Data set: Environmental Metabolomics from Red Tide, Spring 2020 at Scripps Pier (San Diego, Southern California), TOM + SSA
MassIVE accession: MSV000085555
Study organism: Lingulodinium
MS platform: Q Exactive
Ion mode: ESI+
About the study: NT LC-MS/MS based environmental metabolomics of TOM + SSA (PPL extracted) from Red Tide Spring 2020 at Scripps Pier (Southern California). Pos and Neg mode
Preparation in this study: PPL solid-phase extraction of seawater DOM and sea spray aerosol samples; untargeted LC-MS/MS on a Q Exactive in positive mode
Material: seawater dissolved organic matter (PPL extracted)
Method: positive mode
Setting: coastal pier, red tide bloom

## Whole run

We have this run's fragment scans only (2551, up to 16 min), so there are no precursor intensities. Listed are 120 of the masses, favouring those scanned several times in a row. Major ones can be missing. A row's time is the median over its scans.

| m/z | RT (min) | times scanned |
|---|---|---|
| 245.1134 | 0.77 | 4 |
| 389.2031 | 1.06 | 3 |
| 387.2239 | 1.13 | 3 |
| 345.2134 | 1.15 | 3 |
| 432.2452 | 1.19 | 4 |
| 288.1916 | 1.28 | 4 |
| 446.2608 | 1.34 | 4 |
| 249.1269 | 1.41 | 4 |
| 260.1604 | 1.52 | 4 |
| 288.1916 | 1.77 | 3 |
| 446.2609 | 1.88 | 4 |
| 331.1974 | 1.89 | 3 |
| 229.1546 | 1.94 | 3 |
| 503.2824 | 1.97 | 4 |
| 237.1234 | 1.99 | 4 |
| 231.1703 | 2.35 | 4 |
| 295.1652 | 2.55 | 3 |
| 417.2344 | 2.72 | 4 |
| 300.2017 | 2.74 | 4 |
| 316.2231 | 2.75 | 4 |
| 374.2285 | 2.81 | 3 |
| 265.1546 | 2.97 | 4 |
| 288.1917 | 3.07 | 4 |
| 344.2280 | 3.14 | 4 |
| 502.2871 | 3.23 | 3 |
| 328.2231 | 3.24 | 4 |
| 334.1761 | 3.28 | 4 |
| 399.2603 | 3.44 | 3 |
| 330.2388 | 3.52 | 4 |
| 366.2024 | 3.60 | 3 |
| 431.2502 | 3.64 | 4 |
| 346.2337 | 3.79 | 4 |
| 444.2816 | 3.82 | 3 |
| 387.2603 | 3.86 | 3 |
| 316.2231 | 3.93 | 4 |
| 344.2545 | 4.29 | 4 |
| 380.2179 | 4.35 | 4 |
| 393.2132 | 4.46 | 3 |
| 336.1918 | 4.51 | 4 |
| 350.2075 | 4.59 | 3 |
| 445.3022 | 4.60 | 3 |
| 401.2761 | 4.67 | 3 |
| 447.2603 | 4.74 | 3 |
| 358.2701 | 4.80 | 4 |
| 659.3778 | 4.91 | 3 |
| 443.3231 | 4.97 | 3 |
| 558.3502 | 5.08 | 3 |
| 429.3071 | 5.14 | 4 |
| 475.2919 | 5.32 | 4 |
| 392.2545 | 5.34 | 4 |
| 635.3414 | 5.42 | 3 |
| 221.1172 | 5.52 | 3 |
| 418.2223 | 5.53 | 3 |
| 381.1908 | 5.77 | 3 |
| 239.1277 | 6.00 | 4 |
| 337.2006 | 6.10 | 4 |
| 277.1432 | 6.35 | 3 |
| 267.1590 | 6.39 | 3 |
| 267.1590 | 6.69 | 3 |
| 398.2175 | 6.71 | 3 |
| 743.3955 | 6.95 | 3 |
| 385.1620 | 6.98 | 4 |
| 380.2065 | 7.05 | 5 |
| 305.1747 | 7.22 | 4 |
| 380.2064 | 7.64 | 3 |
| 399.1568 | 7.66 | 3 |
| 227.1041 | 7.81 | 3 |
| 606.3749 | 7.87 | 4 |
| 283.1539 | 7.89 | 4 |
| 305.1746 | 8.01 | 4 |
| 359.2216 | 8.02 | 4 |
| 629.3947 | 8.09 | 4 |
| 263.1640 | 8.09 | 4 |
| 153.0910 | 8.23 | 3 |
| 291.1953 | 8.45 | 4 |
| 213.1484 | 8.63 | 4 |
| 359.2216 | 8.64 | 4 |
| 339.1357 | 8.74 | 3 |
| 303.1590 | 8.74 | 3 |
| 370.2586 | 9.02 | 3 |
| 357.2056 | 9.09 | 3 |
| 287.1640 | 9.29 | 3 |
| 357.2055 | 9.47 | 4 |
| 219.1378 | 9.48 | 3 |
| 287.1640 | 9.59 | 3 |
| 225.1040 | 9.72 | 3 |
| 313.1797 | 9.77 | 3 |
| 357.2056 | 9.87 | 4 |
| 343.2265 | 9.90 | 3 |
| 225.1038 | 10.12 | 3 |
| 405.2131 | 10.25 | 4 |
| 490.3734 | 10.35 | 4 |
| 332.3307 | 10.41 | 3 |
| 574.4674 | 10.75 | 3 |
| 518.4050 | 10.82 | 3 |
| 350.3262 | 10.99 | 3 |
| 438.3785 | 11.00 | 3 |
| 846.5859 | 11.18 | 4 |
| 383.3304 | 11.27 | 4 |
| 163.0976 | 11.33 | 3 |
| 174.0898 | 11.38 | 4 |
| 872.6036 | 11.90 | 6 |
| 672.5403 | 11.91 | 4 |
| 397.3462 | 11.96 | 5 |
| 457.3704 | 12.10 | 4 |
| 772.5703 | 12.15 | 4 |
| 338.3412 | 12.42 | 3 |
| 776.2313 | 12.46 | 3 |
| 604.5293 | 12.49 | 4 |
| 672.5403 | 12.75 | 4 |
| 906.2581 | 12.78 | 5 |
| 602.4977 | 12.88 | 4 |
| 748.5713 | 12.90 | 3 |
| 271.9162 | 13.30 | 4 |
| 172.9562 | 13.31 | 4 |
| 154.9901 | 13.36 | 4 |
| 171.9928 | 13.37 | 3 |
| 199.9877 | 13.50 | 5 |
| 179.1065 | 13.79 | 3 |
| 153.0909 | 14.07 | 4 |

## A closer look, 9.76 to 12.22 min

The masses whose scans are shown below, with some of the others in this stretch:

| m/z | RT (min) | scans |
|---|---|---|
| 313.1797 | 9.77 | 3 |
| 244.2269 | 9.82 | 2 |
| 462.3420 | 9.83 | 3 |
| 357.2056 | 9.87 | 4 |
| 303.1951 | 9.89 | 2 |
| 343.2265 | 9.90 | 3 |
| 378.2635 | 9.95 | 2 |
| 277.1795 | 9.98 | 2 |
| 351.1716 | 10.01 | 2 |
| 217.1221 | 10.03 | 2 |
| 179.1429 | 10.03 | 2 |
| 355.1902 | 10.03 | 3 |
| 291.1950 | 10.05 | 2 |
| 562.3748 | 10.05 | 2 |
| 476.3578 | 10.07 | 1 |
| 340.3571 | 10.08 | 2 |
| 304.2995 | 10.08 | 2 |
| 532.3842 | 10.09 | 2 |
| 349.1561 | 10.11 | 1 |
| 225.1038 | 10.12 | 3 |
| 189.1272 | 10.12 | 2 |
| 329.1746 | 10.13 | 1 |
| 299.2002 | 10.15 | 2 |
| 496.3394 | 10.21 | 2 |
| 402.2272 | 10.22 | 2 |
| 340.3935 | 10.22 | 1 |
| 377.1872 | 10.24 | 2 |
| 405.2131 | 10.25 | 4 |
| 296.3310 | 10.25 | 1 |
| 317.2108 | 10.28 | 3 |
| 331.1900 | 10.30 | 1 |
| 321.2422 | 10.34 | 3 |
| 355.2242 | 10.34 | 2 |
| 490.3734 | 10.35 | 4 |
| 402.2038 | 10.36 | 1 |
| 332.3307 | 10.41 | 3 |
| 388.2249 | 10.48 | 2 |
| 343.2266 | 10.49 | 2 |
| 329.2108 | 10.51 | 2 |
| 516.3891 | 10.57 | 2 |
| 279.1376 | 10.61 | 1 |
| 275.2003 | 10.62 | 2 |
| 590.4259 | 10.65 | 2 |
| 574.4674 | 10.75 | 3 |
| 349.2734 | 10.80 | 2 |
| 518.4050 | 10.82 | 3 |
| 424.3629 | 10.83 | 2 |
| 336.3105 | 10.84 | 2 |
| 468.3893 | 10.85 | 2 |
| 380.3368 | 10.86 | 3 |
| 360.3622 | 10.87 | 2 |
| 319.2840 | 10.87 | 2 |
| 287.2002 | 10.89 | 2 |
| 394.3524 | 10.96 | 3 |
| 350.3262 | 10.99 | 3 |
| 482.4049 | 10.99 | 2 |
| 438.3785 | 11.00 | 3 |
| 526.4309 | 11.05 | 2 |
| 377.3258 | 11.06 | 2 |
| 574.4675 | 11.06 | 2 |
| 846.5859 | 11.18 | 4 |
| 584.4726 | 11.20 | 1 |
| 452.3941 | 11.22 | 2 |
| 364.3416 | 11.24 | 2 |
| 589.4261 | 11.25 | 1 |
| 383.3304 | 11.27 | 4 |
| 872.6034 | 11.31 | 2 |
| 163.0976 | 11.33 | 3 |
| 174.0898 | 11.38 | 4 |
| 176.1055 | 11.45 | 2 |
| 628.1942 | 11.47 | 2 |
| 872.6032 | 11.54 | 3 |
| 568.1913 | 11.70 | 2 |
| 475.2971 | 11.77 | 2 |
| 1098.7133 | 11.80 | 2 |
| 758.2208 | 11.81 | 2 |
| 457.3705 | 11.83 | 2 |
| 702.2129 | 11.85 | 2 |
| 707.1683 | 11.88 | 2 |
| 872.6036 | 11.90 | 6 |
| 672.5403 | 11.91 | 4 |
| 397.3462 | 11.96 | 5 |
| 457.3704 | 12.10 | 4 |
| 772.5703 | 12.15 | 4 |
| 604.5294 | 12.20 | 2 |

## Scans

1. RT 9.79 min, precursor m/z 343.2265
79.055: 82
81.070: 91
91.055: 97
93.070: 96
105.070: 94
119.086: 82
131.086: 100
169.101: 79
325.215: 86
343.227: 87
Composition C22H31O3+; not identified further.
Annotated peaks:
343.227 C22H31O3+ precursor
169.101 C13H13+
131.086 C10H11+
119.086 C9H11+
105.070 C8H9+
93.070 C7H9+
91.055 C7H7+
81.070 C6H9+
79.055 C6H7+

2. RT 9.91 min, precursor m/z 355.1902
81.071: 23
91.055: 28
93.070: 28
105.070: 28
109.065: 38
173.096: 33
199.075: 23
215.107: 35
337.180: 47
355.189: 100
Composition C22H27O4+; not identified further.
Annotated peaks:
355.189 C22H27O4+ precursor
337.180 C22H25O3+ (H2O lost)
215.107 C14H15O2+
199.075 C13H11O2+
173.096 C12H13O+
109.065 C7H9O+
105.070 C8H9+
93.070 C7H9+
91.055 C7H7+
81.071 C6H9+

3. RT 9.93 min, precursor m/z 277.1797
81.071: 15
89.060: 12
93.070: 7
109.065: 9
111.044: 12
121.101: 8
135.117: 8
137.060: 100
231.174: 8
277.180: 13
Composition C17H25O3+; not identified further.
Annotated peaks:
277.180 C17H25O3+ precursor
231.174 C16H23O+ (CH2O2 lost)
137.060 C8H9O2+
135.117 C10H15+
121.101 C9H13+
111.044 C6H7O2+
109.065 C7H9O+
93.070 C7H9+
81.071 C6H9+

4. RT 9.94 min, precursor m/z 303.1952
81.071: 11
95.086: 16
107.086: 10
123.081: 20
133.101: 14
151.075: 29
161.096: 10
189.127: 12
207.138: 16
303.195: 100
Composition C19H27O3+; not identified further.
Annotated peaks:
303.195 C19H27O3+ precursor
207.138 C13H19O2+ (C6H8O lost)
189.127 C13H17O+
161.096 C11H13O+
151.075 C9H11O2+
133.101 C10H13+
123.081 C8H11O+
107.086 C8H11+
95.086 C7H11+
81.071 C6H9+

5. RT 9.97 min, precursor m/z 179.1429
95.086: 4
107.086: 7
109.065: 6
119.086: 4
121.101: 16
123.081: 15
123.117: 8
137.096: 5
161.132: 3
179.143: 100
Ion C12H19O+, likely [M+H]+ of C12H18O; structure open.
Annotated peaks:
179.143 C12H19O+ precursor
161.132 C12H17+ (H2O lost)
137.096 C9H13O+ (C3H6 lost)
123.117 C9H15+ (C3H4O lost)
123.081 C8H11O+ (C4H8 lost)
121.101 C9H13+ (C3H6O lost)
119.086 C9H11+ (C3H8O lost)
109.065 C7H9O+ (C5H10 lost)
107.086 C8H11+ (C4H8O lost)
95.086 C7H11+ (C5H8O lost)

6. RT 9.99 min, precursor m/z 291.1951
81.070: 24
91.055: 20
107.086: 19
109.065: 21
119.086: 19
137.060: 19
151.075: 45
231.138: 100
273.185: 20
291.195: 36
Level 3: related to the [M+H]+ ion of parthenolide, C=C1C(=O)OC2C1CCC(C)=CCCC1(C)OC21, with +C3H6 (+42.0470 Da). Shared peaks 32, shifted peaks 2. Formula C18H26O3, [M+H]+. The scaffold is a hypothesis.
Annotated peaks:
291.195 C18H27O3+ precursor
273.185 C18H25O2+ (H2O lost)
231.138 C15H19O2+ (C3H8O lost)
151.075 C9H11O2+
137.060 C8H9O2+
119.086 C9H11+
109.065 C7H9O+
107.086 C8H11+
91.055 C7H7+
81.070 C6H9+

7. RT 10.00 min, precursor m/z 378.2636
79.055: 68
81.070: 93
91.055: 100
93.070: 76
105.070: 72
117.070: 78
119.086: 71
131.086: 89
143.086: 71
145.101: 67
Composition C22H36NO4+; not identified further.
Annotated peaks:
145.101 C11H13+
143.086 C11H11+
131.086 C10H11+
119.086 C9H11+
117.070 C9H9+
105.070 C8H9+
93.070 C7H9+
91.055 C7H7+
81.070 C6H9+
79.055 C6H7+

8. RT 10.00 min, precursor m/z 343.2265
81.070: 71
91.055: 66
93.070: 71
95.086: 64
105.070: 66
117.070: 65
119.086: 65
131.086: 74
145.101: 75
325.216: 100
Composition C22H31O3+; not identified further.
Annotated peaks:
325.216 C22H29O2+ (H2O lost)
145.101 C11H13+
131.086 C10H11+
119.086 C9H11+
117.070 C9H9+
105.070 C8H9+
95.086 C7H11+
93.070 C7H9+
91.055 C7H7+
81.070 C6H9+

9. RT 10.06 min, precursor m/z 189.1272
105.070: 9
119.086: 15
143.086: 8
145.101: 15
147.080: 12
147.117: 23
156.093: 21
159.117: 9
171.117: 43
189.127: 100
Composition C13H17O+; not identified further.
Annotated peaks:
189.127 C13H17O+ precursor
171.117 C13H15+ (H2O lost)
159.117 C12H15+ (CH2O lost)
156.093 C12H12+•
147.117 C11H15+ (C2H2O lost)
147.080 C10H11O+ (C3H6 lost)
145.101 C11H13+ (C2H4O lost)
143.086 C11H11+ (C2H6O lost)
119.086 C9H11+ (C4H6O lost)
105.070 C8H9+ (C5H8O lost)

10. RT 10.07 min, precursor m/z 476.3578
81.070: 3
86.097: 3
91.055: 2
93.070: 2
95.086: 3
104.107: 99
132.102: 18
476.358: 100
Ion formula probably C25H50NO7+.
Structure candidates for C25H49NO7 [M+H]+, most likely first:
27% CCCCCCCCCCCCCCC(=O)OCC(O)COC(OCC[N+](C)(C)C)C(=O)[O-]
73% none of these
Annotated peaks:
476.358 C25H50NO7+ precursor
132.102 C6H14NO2+
104.107 C5H14NO+

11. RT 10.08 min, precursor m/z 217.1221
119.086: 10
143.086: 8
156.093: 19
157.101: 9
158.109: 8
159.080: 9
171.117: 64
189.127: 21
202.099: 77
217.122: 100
Composition C14H17O2+; not identified further.
Annotated peaks:
217.122 C14H17O2+ precursor
202.099 C13H14O2+•
189.127 C13H17O+ (CO lost)
171.117 C13H15+ (CH2O2 lost)
159.080 C11H11O+ (C3H6O lost)
157.101 C12H13+ (C2H4O2 lost)
156.093 C12H12+•
143.086 C11H11+ (C3H6O2 lost)
119.086 C9H11+ (C5H6O2 lost)

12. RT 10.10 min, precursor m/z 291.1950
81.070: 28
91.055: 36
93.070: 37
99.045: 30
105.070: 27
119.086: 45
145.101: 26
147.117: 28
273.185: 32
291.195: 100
Composition C18H27O3+; not identified further.
Annotated peaks:
291.195 C18H27O3+ precursor
273.185 C18H25O2+ (H2O lost)
147.117 C11H15+
145.101 C11H13+
119.086 C9H11+
105.070 C8H9+
99.045 C5H7O2+
93.070 C7H9+
91.055 C7H7+
81.070 C6H9+

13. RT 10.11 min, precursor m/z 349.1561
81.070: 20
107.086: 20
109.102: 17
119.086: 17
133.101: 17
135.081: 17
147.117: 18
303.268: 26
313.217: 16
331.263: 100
Small ions: 147.117 C11H15+, 135.081 C9H11O+, 133.101 C10H13+, 119.086 C9H11+, 109.102 C8H13+, 107.086 C8H11+, 81.070 C6H9+.

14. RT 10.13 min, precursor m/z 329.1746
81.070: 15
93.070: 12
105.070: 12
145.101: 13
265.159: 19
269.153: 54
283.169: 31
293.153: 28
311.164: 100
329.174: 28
Composition C20H25O4+; not identified further.
Annotated peaks:
329.174 C20H25O4+ precursor
311.164 C20H23O3+ (H2O lost)
293.153 C20H21O2+ (2 H2O lost)
283.169 C19H23O2+ (CH2O2 lost)
269.153 C18H21O2+ (C2H4O2 lost)
265.159 C19H21O+ (CH2O2 + H2O lost)
145.101 C11H13+
105.070 C8H9+
93.070 C7H9+
81.070 C6H9+

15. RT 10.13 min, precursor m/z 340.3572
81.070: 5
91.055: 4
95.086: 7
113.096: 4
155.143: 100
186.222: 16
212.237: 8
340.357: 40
Composition C22H46NO+; not identified further.
Annotated peaks:
340.357 C22H46NO+ precursor
212.237 C14H30N+
186.222 C12H28N+
155.143 C10H19O+
113.096 C7H13O+
95.086 C7H11+
81.070 C6H9+

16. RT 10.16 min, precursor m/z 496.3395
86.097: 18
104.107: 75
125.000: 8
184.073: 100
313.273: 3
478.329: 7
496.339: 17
Level 3: LPC 16:0 | C24H50NO7P | [M+H]+.
Annotated peaks:
496.339 C24H51NO7P+ precursor
478.329 C24H49NO6P+ (H2O lost)
184.073 C5H15NO4P+
125.000 C2H6O4P+
104.107 C5H14NO+
86.097 C5H12N+

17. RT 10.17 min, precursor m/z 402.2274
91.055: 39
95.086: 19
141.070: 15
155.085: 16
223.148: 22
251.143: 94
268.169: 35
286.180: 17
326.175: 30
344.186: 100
Composition C23H32NO5+; not identified further.
Annotated peaks:
344.186 C20H26NO4+ (C3H6O lost)
326.175 C20H24NO3+ (C3H8O2 lost)
286.180 C18H24NO2+
268.169 C18H22NO+
251.143 C18H19O+
223.148 C17H19+
155.085 C12H11+
141.070 C11H9+
95.086 C7H11+
91.055 C7H7+

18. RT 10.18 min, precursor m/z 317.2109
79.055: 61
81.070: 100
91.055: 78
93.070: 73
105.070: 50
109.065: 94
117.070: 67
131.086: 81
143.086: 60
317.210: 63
Ion C20H29O3+, likely [M+H]+ of C20H28O3; structure open.
Annotated peaks:
317.210 C20H29O3+ precursor
143.086 C11H11+
131.086 C10H11+
117.070 C9H9+
109.065 C7H9O+
105.070 C8H9+
93.070 C7H9+
91.055 C7H7+
81.070 C6H9+
79.055 C6H7+

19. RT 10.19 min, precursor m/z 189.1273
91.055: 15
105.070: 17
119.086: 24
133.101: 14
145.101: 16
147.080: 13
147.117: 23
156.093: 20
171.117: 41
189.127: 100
Composition C13H17O+; not identified further.
Annotated peaks:
189.127 C13H17O+ precursor
171.117 C13H15+ (H2O lost)
156.093 C12H12+•
147.117 C11H15+ (C2H2O lost)
147.080 C10H11O+ (C3H6 lost)
145.101 C11H13+ (C2H4O lost)
133.101 C10H13+ (C3H4O lost)
119.086 C9H11+ (C4H6O lost)
105.070 C8H9+ (C5H8O lost)
91.055 C7H7+ (C6H10O lost)

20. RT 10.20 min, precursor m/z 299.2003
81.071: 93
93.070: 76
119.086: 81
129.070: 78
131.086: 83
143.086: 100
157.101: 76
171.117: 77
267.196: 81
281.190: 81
Tentative: norethindrone (C20H26O2, [M+H]+), C#CC1(O)CCC2C3CC=C4CC(=O)CCC4C3CCC21C, or a close isomer. The isomer C#CC1(O)CCC2C3CCC4=CC(=O)CCC4C3CCC21C fits about as well.
Annotated peaks:
281.190 C20H25O+ (H2O lost)
171.117 C13H15+
157.101 C12H13+
143.086 C11H11+
131.086 C10H11+
129.070 C10H9+
119.086 C9H11+
93.070 C7H9+
81.071 C6H9+

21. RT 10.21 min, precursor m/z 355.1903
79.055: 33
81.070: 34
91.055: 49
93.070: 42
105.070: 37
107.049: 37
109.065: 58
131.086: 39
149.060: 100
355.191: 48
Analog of Gestoden (C#CC1(O)C=CC2C3CC=C4CC(=O)CCC4C3CCC21CC); mass difference +43.9898, +CO2. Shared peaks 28, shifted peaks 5. So [M+H]+ of C22H26O4. The scaffold is a hypothesis.
Annotated peaks:
355.191 C22H27O4+ precursor
149.060 C9H9O2+
131.086 C10H11+
109.065 C7H9O+
107.049 C7H7O+
105.070 C8H9+
93.070 C7H9+
91.055 C7H7+
81.070 C6H9+
79.055 C6H7+

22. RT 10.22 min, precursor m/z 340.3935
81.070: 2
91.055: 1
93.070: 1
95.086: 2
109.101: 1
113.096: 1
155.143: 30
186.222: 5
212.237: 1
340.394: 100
Small ions: 95.086 C7H11+, 81.070 C6H9+.

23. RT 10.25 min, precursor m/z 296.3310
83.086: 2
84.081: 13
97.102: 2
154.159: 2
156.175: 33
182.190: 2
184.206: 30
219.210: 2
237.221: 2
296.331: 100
Ion C20H42N+, likely [M]+ of C20H42N; structure open.
Annotated peaks:
296.331 C20H42N+ precursor
184.206 C12H26N+
182.190 C12H24N+
156.175 C10H22N+
154.159 C10H20N+
97.102 C7H13+
84.081 C5H10N+
83.086 C6H11+

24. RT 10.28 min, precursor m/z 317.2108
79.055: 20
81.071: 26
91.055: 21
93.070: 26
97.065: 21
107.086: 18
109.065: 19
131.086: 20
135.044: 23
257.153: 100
Ion C20H29O3+, likely [M+H]+ of C20H28O3; structure open.
Annotated peaks:
257.153 C17H21O2+ (C3H8O lost)
135.044 C8H7O2+
131.086 C10H11+
109.065 C7H9O+
107.086 C8H11+
97.065 C6H9O+
93.070 C7H9+
91.055 C7H7+
81.071 C6H9+
79.055 C6H7+

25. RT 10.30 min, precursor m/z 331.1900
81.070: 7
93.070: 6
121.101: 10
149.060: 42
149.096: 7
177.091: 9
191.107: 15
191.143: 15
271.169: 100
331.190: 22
Composition C20H27O4+; not identified further.
Annotated peaks:
331.190 C20H27O4+ precursor
271.169 C18H23O2+ (C2H4O2 lost)
191.143 C13H19O+
191.107 C12H15O2+
177.091 C11H13O2+
149.096 C10H13O+
149.060 C9H9O2+
121.101 C9H13+
93.070 C7H9+
81.070 C6H9+

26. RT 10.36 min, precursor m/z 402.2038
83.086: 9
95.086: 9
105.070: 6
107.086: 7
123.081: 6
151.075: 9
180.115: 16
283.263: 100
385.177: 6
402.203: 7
Small ions: 123.081 C8H11O+, 107.086 C8H11+, 105.070 C8H9+, 95.086 C7H11+, 83.086 C6H11+.

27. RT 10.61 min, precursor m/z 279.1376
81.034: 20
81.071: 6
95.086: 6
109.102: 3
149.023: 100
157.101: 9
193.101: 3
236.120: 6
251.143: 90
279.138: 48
Ion formula probably C19H19O2+.
Annotated peaks:
279.138 C19H19O2+ precursor
251.143 C18H19O+ (CO lost)
157.101 C12H13+
95.086 C7H11+
81.071 C6H9+
81.034 C5H5O+

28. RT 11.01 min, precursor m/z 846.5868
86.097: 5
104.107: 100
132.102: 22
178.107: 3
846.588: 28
Ion formula probably C52H80NO8+.
Annotated peaks:
846.588 C52H80NO8+ precursor
132.102 C6H14NO2+
104.107 C5H14NO+
86.097 C5H12N+

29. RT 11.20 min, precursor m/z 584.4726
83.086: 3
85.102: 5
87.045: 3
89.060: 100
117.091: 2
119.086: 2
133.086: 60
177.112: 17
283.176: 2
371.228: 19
Tentatively CCCCCCCCCCCCCCOCCOCCOCCOCCOCCOCCOCCOCCO or a related isomer (C30H62O9, [M+NH4]+). Class: Organooxygen compounds.
Annotated peaks:
371.228 C16H35O9+
177.112 C8H17O4+
133.086 C6H13O3+
89.060 C4H9O2+
85.102 C6H13+

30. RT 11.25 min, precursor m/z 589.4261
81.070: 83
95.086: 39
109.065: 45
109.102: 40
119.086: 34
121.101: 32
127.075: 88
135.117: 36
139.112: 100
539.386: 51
Appears at about the same time as scan 29, and the two masses fit one molecule, C30H62O9, as [M+NH4]+ there and [M+Na]+ here. Going by this scan only: Small ions: 139.112 C9H15O+, 135.117 C10H15+, 127.075 C7H11O2+, 121.101 C9H13+, 119.086 C9H11+, 109.102 C8H13+, 109.065 C7H9O+, 95.086 C7H11+, 81.070 C6H9+.

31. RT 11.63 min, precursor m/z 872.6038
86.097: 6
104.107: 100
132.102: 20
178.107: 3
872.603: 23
Ion formula probably C54H82NO8+.
Annotated peaks:
872.603 C54H82NO8+ precursor
132.102 C6H14NO2+
104.107 C5H14NO+
86.097 C5H12N+

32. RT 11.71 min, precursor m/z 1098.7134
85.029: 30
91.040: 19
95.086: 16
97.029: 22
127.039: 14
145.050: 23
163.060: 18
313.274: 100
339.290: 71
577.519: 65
Small ions: 163.060 C6H11O5+, 127.039 C6H7O3+, 97.029 C5H5O2+, 95.086 C7H11+, 91.040 C3H7O3+, 85.029 C4H5O2+.

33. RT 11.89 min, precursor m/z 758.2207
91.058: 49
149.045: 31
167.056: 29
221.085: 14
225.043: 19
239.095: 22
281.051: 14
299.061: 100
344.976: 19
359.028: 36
Small ions: 149.045 C5H9O5+.

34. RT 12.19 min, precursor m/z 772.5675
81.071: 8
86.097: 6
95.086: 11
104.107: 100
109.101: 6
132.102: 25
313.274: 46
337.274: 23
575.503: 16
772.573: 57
Small ions: 132.102 C6H14NO2+, 109.101 C8H13+, 104.107 C5H14NO+, 95.086 C7H11+, 86.097 C5H12N+, 81.071 C6H9+.

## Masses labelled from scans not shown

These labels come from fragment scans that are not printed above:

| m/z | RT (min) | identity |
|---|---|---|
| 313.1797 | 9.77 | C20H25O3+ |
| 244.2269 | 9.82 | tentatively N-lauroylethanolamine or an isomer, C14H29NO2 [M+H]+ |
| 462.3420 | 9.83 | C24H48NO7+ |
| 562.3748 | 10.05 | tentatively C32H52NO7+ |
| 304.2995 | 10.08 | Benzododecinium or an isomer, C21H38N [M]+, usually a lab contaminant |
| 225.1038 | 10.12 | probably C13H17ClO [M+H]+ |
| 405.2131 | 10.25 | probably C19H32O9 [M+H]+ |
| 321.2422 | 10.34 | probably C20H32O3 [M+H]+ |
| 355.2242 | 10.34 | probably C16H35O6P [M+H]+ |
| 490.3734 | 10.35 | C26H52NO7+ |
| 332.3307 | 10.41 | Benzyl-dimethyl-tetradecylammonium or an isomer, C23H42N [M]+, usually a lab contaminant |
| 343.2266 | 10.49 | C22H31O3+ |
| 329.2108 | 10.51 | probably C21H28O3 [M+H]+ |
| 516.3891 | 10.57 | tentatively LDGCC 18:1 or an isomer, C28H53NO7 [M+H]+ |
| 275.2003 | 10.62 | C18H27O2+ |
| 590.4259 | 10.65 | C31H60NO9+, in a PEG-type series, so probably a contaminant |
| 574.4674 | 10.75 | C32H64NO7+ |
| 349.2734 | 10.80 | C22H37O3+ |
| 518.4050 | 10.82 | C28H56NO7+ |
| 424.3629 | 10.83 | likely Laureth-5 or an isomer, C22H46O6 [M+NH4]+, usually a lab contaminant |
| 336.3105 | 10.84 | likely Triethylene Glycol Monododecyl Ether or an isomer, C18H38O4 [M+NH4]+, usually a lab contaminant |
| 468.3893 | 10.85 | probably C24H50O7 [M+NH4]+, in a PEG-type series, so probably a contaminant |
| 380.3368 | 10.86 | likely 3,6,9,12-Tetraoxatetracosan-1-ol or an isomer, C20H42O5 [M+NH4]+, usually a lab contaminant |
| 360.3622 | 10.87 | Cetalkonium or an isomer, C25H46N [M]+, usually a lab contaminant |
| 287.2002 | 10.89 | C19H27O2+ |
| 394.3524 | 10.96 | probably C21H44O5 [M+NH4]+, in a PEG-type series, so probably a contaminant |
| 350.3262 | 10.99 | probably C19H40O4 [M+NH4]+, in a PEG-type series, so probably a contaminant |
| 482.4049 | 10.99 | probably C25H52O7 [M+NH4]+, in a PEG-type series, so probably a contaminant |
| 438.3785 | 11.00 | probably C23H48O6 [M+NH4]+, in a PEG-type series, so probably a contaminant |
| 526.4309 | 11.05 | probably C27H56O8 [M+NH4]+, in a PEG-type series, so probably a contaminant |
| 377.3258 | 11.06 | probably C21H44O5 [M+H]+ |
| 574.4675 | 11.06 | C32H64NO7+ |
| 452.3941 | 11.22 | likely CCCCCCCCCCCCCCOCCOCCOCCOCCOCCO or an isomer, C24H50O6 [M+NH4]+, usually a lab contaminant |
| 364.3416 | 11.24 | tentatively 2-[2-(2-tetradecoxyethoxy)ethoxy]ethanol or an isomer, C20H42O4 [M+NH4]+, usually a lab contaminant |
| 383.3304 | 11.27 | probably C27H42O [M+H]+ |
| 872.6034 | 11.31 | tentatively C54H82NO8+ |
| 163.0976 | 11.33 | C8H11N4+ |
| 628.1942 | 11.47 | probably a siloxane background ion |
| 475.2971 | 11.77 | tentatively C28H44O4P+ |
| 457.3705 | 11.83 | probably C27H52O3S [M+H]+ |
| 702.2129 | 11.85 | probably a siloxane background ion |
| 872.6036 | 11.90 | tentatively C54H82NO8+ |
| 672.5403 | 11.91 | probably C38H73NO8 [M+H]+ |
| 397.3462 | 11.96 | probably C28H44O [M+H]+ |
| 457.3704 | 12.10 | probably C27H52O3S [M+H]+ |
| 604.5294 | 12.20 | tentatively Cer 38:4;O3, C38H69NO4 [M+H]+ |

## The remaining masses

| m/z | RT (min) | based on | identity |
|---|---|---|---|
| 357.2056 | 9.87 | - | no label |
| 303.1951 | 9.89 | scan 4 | C19H27O3+ |
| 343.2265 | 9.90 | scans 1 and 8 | C22H31O3+ |
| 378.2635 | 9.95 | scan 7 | C22H36NO4+ |
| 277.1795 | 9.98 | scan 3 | C17H25O3+ |
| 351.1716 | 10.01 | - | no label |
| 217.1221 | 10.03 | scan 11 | C14H17O2+ |
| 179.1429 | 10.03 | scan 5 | probably C12H18O [M+H]+ |
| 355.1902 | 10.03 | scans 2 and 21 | probably C22H26O4 [M+H]+ |
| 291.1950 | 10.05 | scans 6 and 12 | probably C18H26O3 [M+H]+ |
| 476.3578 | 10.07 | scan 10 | tentatively C25H50NO7+ |
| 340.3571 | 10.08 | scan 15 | C22H46NO+ |
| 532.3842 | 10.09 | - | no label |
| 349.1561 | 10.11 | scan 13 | no label |
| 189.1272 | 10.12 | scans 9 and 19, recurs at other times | C13H17O+ (perhaps background, or a peak's tail) |
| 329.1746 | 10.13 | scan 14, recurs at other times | C20H25O4+ (perhaps background, or a peak's tail) |
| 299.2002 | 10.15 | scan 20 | tentatively norethindrone or an isomer, C20H26O2 [M+H]+ |
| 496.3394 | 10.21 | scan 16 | LPC 16:0, C24H50NO7P [M+H]+ |
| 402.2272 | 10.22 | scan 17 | C23H32NO5+ |
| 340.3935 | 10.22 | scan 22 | no label |
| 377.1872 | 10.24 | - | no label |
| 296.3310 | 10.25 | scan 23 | probably C20H42N [M]+ |
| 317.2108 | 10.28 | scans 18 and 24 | probably C20H28O3 [M+H]+ |
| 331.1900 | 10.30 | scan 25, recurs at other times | C20H27O4+ (perhaps background, or a peak's tail) |
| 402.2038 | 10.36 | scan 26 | no label |
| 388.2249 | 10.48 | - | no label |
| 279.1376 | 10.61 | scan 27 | tentatively C19H19O2+ |
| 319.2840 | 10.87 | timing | probably [M+H]+ of the molecule that gives 336.3105 (likely Triethylene Glycol Monododecyl Ether or an isomer), usually a lab contaminant |
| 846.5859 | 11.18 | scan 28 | tentatively C52H80NO8+ |
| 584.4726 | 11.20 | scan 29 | tentatively CCCCCCCCCCCCCCOCCOCCOCCOCCOCCOCCOCCOCCO or an isomer, C30H62O9 [M+NH4]+, usually a lab contaminant |
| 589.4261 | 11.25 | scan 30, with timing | probably [M+Na]+ of the molecule that gives 584.4726 (tentatively CCCCCCCCCCCCCCOCCOCCOCCOCCOCCOCCOCCOCCO or an isomer), usually a lab contaminant |
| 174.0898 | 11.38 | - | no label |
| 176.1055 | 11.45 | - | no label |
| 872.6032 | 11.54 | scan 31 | tentatively C54H82NO8+ |
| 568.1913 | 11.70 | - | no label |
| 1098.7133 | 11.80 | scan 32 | no label |
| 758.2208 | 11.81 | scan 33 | no label |
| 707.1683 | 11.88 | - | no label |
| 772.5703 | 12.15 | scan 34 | no label |

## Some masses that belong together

- At 10.84 min, 2 masses probably come from one molecule, likely Triethylene Glycol Monododecyl Ether or an isomer (C18H38O4), usually a lab contaminant: 336.3105 [M+NH4]+ and 319.2840 [M+H]+.
- At 11.20 min, 2 masses probably come from one molecule, tentatively CCCCCCCCCCCCCCOCCOCCOCCOCCOCCOCCOCCOCCO or an isomer (C30H62O9), usually a lab contaminant: 584.4726 [M+NH4]+ and 589.4261 [M+Na]+.